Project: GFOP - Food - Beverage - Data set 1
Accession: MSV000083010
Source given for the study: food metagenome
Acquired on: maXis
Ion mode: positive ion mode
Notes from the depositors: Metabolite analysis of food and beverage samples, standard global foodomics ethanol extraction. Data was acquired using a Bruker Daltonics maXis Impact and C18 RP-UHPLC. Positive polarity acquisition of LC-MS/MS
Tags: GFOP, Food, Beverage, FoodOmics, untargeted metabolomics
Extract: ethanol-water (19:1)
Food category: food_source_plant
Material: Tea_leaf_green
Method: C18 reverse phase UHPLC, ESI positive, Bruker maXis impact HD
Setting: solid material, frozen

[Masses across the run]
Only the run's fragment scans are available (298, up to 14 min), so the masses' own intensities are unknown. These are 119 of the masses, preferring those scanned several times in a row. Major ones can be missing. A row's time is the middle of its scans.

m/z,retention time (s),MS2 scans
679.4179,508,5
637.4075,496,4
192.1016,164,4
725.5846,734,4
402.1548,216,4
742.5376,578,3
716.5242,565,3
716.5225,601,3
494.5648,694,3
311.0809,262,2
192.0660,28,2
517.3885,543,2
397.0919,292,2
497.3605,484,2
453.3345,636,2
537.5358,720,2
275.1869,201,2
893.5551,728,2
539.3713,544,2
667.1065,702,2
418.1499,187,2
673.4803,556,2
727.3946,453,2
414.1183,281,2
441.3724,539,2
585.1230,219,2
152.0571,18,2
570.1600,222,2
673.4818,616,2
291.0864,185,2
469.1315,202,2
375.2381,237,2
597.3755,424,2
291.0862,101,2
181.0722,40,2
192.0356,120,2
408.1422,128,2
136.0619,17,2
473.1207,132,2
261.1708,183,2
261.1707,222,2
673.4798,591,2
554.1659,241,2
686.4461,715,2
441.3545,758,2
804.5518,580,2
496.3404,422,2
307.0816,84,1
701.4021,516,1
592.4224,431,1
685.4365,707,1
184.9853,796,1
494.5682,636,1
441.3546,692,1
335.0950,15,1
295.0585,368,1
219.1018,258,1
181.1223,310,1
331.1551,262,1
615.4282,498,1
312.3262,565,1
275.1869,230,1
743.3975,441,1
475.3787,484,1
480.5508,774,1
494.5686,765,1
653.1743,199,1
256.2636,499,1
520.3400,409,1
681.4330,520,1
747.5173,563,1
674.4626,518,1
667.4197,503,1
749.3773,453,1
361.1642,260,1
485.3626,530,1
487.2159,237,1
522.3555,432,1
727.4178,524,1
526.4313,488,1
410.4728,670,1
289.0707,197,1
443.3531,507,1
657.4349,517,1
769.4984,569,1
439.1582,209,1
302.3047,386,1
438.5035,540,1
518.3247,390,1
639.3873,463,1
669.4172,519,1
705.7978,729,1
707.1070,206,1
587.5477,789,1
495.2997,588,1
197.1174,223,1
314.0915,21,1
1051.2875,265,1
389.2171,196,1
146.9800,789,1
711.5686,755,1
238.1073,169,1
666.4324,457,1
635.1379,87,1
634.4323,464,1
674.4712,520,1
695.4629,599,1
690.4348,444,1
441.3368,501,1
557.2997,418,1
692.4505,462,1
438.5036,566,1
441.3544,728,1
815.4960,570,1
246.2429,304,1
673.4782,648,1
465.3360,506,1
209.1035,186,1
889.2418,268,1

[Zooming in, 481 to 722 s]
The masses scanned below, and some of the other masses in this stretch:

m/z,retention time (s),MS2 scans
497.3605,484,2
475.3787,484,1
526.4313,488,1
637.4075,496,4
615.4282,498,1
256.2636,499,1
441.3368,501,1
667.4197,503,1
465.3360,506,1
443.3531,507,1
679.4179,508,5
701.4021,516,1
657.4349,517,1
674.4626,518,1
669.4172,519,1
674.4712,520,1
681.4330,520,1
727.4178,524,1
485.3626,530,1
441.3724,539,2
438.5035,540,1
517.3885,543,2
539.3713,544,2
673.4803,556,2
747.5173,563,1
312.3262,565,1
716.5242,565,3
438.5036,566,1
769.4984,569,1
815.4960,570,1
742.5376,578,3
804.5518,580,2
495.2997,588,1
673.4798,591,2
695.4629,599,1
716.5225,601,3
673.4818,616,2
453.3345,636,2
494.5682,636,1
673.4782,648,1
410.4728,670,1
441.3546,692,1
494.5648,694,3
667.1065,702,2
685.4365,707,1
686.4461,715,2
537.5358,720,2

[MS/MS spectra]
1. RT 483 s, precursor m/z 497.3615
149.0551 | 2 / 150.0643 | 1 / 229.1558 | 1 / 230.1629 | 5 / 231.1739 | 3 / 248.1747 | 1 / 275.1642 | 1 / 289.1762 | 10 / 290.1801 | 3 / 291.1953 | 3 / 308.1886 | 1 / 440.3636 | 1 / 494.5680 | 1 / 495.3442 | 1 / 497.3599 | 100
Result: Best ion formula, uncertain: C30H50NaO4+. Another ion of the same compound would help confirm this.

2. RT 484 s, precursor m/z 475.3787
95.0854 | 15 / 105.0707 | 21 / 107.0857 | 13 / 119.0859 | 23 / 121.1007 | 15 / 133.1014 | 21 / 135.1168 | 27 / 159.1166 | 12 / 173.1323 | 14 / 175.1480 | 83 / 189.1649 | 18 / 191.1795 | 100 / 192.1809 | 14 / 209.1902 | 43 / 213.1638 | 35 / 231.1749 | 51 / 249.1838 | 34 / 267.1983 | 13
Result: Likely formula C30H50O4 ([M+H]+, ion C30H51O4+).
Peak assignments: 95.0854 C7H11+; 105.0707 C8H9+; 107.0857 C8H11+; 119.0859 C9H11+; 121.1007 C9H13+; 133.1014 C10H13+; 135.1168 C10H15+; 159.1166 C12H15+; 173.1323 C13H17+; 175.1480 C13H19+; 189.1649 C14H21+; 191.1795 C14H23+; 209.1902 C14H25O+; 213.1638 C16H21+; 231.1749 C16H23O+
Possible structures for C30H50O4 [M+H]+ (probability): CCC=CCC=CCC=CCC=CCCC(=O)OC(CCCCCC)CCCCCCC(=O)O (0.46); 9-[(Z)-tetradec-9-enoyl]oxyhexadeca-7,10,13-trienoic acid, CCC=CCC=CC(C=CCCCCCC(=O)O)OC(=O)CCCCCCCC=CCCCC (0.24); something else (0.30)

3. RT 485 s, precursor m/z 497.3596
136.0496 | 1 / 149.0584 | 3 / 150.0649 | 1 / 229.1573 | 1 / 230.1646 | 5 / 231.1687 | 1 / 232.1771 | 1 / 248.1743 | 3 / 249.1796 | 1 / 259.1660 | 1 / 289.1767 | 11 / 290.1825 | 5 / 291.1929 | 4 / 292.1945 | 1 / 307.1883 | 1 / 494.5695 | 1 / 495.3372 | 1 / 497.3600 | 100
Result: Appears at about the same time as scan 2, and together they fit one molecule, C30H50O4, as [M+H]+ there and [M+Na]+ here. The ion is then C30H50NaO4+.
Peak assignments: 149.0584 C7H10NaO2+; 229.1573 C14H22NaO+; 289.1767 C16H26NaO3+; 291.1929 C16H28NaO3+; 307.1883 C16H28NaO4+; 497.3600 C30H50NaO4+ (precursor)

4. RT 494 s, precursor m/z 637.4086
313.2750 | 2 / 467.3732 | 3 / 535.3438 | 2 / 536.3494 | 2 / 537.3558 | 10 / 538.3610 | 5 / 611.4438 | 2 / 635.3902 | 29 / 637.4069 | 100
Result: Likely formula C37H58O7 ([M+Na]+, ion C37H58NaO7+).

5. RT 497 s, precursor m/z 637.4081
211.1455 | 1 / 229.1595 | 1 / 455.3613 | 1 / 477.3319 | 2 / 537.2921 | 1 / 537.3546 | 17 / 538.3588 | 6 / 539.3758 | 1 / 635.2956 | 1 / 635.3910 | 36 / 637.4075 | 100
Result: Likely formula C37H58O7 ([M+Na]+, ion C37H58NaO7+).

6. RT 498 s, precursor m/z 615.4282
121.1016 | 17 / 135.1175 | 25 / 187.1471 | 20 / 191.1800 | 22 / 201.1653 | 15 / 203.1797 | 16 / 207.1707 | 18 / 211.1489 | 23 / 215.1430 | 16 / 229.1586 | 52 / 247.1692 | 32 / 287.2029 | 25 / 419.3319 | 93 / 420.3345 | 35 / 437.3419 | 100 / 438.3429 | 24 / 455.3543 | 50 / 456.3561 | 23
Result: Likely formula C37H58O7 ([M+H]+, ion C37H59O7+). Another ion of the same compound would help confirm this.
Peak assignments: 121.1016 C9H13+; 135.1175 C10H15+; 191.1800 C14H23+; 203.1797 C15H23+; 211.1489 C16H19+; 215.1430 C15H19O+; 229.1586 C16H21O+; 247.1692 C16H23O2+; 419.3319 C30H43O+; 437.3419 C30H45O2+; 455.3543 C30H47O3+

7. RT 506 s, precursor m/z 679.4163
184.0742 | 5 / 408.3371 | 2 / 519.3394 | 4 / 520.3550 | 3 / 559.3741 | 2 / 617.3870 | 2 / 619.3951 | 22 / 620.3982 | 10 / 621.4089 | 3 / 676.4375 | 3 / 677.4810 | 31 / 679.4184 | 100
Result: Best ion formula, uncertain: C39H60NaO8+.

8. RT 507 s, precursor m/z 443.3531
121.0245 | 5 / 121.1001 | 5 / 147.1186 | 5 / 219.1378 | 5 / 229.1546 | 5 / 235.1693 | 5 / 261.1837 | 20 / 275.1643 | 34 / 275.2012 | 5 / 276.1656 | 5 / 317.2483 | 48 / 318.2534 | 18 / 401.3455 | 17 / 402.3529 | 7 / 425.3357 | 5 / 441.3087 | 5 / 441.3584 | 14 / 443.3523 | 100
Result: Best ion formula, uncertain: C29H47O3+.

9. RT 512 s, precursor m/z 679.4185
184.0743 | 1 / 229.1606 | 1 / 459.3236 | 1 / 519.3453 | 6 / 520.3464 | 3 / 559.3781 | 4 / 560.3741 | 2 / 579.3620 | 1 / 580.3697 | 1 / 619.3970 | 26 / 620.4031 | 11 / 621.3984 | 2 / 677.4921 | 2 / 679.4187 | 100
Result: Best ion formula, uncertain: C39H60NaO8+.
Peak assignments: 619.3970 C37H56NaO6+ (loss of C2H4O2); 679.4187 C39H60NaO8+ (precursor)

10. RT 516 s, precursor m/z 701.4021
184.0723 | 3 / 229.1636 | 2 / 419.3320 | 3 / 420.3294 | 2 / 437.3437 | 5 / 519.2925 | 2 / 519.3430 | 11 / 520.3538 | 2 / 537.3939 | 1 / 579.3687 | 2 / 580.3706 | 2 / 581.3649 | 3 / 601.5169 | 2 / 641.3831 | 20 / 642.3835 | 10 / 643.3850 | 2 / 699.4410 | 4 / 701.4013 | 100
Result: Likely formula C41H58O8 ([M+Na]+, ion C41H58NaO8+). Class: Prenol lipids.
Peak assignments: 419.3320 C30H43O+; 437.3437 C30H45O2+; 519.2925 C27H44NaO8+; 519.3430 C32H48NaO4+; 581.3649 C39H49O4+; 641.3831 C39H54NaO6+ (loss of C2H4O2); 701.4013 C41H58NaO8+ (precursor)

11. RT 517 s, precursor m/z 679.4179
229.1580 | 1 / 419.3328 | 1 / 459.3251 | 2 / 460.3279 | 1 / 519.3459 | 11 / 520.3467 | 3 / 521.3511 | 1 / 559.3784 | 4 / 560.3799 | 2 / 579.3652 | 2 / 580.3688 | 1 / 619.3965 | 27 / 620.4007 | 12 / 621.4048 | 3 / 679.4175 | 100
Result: Best ion formula, uncertain: C39H60NaO8+.
Peak assignments: 579.3652 C34H52NaO6+; 619.3965 C37H56NaO6+ (loss of C2H4O2); 679.4175 C39H60NaO8+ (precursor)

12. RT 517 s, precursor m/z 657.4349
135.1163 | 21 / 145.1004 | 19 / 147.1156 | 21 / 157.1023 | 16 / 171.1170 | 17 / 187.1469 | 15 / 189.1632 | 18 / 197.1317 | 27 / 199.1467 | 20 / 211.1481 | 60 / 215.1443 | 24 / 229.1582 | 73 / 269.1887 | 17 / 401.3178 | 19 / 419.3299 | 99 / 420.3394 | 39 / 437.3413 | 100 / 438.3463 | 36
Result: Best ion formula, uncertain: C39H61O8+.
Peak assignments: 135.1163 C10H15+; 145.1004 C11H13+; 157.1023 C12H13+; 171.1170 C13H15+; 189.1632 C14H21+; 211.1481 C16H19+; 229.1582 C16H21O+; 419.3299 C30H43O+; 420.3394 C30H44O+•; 437.3413 C30H45O2+

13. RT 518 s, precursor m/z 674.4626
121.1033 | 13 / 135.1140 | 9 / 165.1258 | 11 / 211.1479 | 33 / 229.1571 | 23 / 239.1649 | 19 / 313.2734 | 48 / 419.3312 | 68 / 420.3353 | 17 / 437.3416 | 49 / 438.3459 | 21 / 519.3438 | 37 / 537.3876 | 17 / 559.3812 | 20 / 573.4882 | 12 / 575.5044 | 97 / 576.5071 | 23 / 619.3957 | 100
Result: Best ion formula, uncertain: C39H64NO8+. Another ion of the same compound would help confirm this.

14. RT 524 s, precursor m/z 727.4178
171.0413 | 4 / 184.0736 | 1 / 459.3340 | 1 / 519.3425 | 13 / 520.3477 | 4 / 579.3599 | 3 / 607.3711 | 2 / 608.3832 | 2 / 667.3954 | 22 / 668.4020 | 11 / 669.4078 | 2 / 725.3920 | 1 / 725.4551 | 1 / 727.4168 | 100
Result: Likely formula C43H60O8 ([M+Na]+, ion C43H60NaO8+). Class: Prenol lipids.
Peak assignments: 171.0413 C9H8NaO2+; 459.3340 C25H47O7+; 667.3954 C41H56NaO6+ (loss of C2H4O2); 727.4168 C43H60NaO8+ (precursor)
Possible structures for C43H60O8 [M+Na]+ (probability): CC(=O)OC1CC(C2CCC34CC23CCC2C3(C)CCC(OC(=O)C=Cc5ccccc5)C(C)(C)C3CC(OC(C)=O)C24C)COC1C(C)(C)O (0.44); CC(=O)OC1OC(C(OC(C)=O)C(C)(C)O)CC1C1CCC23CC12CCC1C2(C)CCC(OC(=O)C=Cc4ccccc4)C(C)(C)C2CCC13C (in silico) (0.04); something else (0.52)

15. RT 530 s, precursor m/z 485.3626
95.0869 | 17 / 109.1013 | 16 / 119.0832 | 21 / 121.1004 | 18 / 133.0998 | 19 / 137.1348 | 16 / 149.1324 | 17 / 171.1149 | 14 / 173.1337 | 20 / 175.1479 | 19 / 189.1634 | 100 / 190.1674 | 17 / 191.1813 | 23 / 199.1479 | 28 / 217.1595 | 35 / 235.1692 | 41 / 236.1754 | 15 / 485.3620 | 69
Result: Composition C31H49O4+; not identified further. Class: Prenol lipids.
Peak assignments: 109.1013 C8H13+; 121.1004 C9H13+; 149.1324 C11H17+; 175.1479 C13H19+; 189.1634 C14H21+; 199.1479 C15H19+; 217.1595 C15H21O+; 235.1692 C15H23O2+; 485.3620 C31H49O4+ (precursor)

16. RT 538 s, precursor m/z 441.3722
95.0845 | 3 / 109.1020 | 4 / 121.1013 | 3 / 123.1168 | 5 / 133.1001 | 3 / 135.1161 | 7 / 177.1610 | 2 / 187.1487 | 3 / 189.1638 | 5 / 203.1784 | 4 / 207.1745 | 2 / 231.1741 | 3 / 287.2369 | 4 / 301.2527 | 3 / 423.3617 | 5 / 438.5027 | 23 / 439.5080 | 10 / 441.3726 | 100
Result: Likely formula C30H48O2 ([M+H]+, ion C30H49O2+).

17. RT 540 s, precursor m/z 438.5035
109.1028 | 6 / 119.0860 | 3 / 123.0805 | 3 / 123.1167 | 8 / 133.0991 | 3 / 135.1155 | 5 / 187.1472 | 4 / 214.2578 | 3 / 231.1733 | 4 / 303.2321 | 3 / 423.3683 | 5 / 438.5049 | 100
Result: Best ion formula, uncertain: C30H64N+.

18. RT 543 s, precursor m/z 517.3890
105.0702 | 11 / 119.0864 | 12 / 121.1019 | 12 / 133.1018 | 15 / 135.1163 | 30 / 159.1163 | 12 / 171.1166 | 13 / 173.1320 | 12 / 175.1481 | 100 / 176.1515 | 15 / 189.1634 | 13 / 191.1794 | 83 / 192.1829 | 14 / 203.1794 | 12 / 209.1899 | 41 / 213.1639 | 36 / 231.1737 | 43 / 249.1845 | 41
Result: Composition C32H53O5+; not identified further.
Peak assignments: 105.0702 C8H9+; 119.0864 C9H11+; 121.1019 C9H13+; 133.1018 C10H13+; 135.1163 C10H15+; 159.1163 C12H15+; 171.1166 C13H15+; 173.1320 C13H17+; 175.1481 C13H19+; 189.1634 C14H21+; 191.1794 C14H23+; 203.1794 C15H23+; 209.1899 C14H25O+; 213.1639 C16H21+; 231.1737 C16H23O+; 249.1845 C16H25O2+

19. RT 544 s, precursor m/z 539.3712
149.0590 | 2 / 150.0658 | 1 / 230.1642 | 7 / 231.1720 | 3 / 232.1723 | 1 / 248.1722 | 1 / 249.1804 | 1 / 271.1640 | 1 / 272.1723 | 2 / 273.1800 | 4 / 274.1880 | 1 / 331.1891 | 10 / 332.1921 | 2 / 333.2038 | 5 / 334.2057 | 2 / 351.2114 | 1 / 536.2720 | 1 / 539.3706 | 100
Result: Composition C32H52NaO5+; not identified further. Another ion of the same compound would help confirm this.
Peak assignments: 149.0590 C9H9O2+; 231.1720 C14H24NaO+; 331.1891 C18H28NaO4+; 333.2038 C18H30NaO4+; 539.3706 C32H52NaO5+ (precursor)

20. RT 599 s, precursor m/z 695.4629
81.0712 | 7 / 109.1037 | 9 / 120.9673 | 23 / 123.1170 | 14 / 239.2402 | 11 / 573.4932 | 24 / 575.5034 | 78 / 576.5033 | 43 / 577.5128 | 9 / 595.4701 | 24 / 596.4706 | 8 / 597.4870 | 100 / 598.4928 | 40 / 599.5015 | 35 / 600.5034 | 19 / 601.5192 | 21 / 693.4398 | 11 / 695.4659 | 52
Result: Likely formula C37H69O8P ([M+Na]+, ion C37H69NaO8P+). Class: Glycerophospholipids.
Peak assignments: 123.1170 C9H15+; 575.5034 C35H68NaO4+; 597.4870 C37H66NaO4+ (loss of H3PO4); 599.5015 C37H68NaO4+ (loss of HO4P); 695.4659 C37H69NaO8P+ (precursor)

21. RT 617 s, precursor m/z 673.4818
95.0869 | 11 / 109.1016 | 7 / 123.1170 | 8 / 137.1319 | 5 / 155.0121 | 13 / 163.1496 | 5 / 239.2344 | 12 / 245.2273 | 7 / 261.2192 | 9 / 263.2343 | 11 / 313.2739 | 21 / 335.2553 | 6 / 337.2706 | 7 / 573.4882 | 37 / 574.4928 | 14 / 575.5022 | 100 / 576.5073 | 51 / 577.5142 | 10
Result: By mass alone: 123.1170 C9H15+, 109.1016 C8H13+. No formula scored well. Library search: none.

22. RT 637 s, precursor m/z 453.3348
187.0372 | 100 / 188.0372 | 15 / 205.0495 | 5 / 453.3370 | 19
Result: Best ion formula, uncertain: C28H46NaO3+.
Peak assignments: 187.0372 C9H8NaO3+; 453.3370 C28H46NaO3+ (precursor)
Possible structures for C28H46O3 [M+Na]+ (probability): Cc1c(O)cc2c(c1C=O)OC(C)(CCCC(C)CCCC(C)CCCC(C)C)CC2 (0.11); Cc1cc(O)c(C=O)c2c1OC(C)(CCCC(C)CCCC(C)CCCC(C)C)CC2 (0.10); CC(=O)c1c(O)ccc2c1OC(C)(CCCC(C)CCCC(C)CCCC(C)C)CC2 (0.06); CC(=O)c1cc2c(cc1O)OC(C)(CCCC(C)CCCC(C)CCCC(C)C)CC2 (0.04); something else (0.69)

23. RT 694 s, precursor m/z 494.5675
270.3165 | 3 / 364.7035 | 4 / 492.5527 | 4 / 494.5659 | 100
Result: Best ion formula, uncertain: C34H72N+.

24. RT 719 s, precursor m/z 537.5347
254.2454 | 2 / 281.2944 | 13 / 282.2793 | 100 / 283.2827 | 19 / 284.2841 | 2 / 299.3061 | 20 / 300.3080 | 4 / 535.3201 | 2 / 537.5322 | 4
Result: Tentatively N-[2-(hexadecanoylamino)ethyl]hexadecanamide, CCCCCCCCCCCCCCCC(=O)NCCNC(=O)CCCCCCCCCCCCCCC or a related isomer (C34H68N2O2, [M+H]+). Class: Fatty Acyls.
Peak assignments: 281.2944 C18H37N2+; 282.2793 C18H36NO+; 299.3061 C18H39N2O+; 537.5322 C34H69N2O2+ (precursor)

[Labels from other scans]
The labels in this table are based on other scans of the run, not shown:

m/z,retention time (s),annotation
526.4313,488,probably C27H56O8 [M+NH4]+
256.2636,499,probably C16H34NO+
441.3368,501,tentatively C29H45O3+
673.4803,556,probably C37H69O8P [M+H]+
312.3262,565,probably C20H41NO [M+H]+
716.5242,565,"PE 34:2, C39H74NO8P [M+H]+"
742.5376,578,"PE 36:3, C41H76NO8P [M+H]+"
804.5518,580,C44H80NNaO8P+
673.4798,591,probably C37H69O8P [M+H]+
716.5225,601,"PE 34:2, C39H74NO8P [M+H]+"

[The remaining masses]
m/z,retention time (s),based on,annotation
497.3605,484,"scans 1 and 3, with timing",probably [M+Na]+ of the molecule that gives 475.3787 (C30H50O4)
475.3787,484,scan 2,probably C30H50O4 [M+H]+
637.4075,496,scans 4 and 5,probably C37H58O7 [M+Na]+
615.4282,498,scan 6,probably C37H58O7 [M+H]+
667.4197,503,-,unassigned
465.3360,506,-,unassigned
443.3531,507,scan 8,tentatively C29H47O3+
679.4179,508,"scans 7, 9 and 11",tentatively C39H60NaO8+
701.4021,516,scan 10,probably C41H58O8 [M+Na]+
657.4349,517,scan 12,tentatively C39H61O8+
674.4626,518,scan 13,tentatively C39H64NO8+
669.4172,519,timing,probably [M+H-2H2O]+ of the molecule that gives 727.4178 (C43H60O8)
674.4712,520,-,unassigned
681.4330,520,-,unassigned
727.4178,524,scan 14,probably C43H60O8 [M+Na]+
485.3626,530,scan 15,C31H49O4+
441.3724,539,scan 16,probably C30H48O2 [M+H]+
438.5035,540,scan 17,tentatively C30H64N+
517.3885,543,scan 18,C32H53O5+
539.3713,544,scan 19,probably C32H52NaO5+
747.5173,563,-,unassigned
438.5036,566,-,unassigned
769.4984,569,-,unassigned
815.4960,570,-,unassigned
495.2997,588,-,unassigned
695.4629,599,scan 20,probably C37H69O8P [M+Na]+
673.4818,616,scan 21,unassigned
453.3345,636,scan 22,tentatively C28H46NaO3+
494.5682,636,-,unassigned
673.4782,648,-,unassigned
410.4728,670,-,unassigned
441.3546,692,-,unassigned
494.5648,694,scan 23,tentatively C34H72N+
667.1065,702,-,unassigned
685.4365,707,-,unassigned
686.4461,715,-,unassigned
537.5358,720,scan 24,"tentatively N-[2-(hexadecanoylamino)ethyl]hexadecanamide or an isomer, C34H68N2O2 [M+H]+, usually a lab contaminant"

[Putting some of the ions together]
- At 484 s, 2 masses probably come from one molecule, C30H50O4: 475.3787 [M+H]+ and 497.3605 [M+Na]+.
- At 524 s, 2 masses probably come from one molecule, C43H60O8: 727.4178 [M+Na]+ and 669.4172 [M+H-2H2O]+.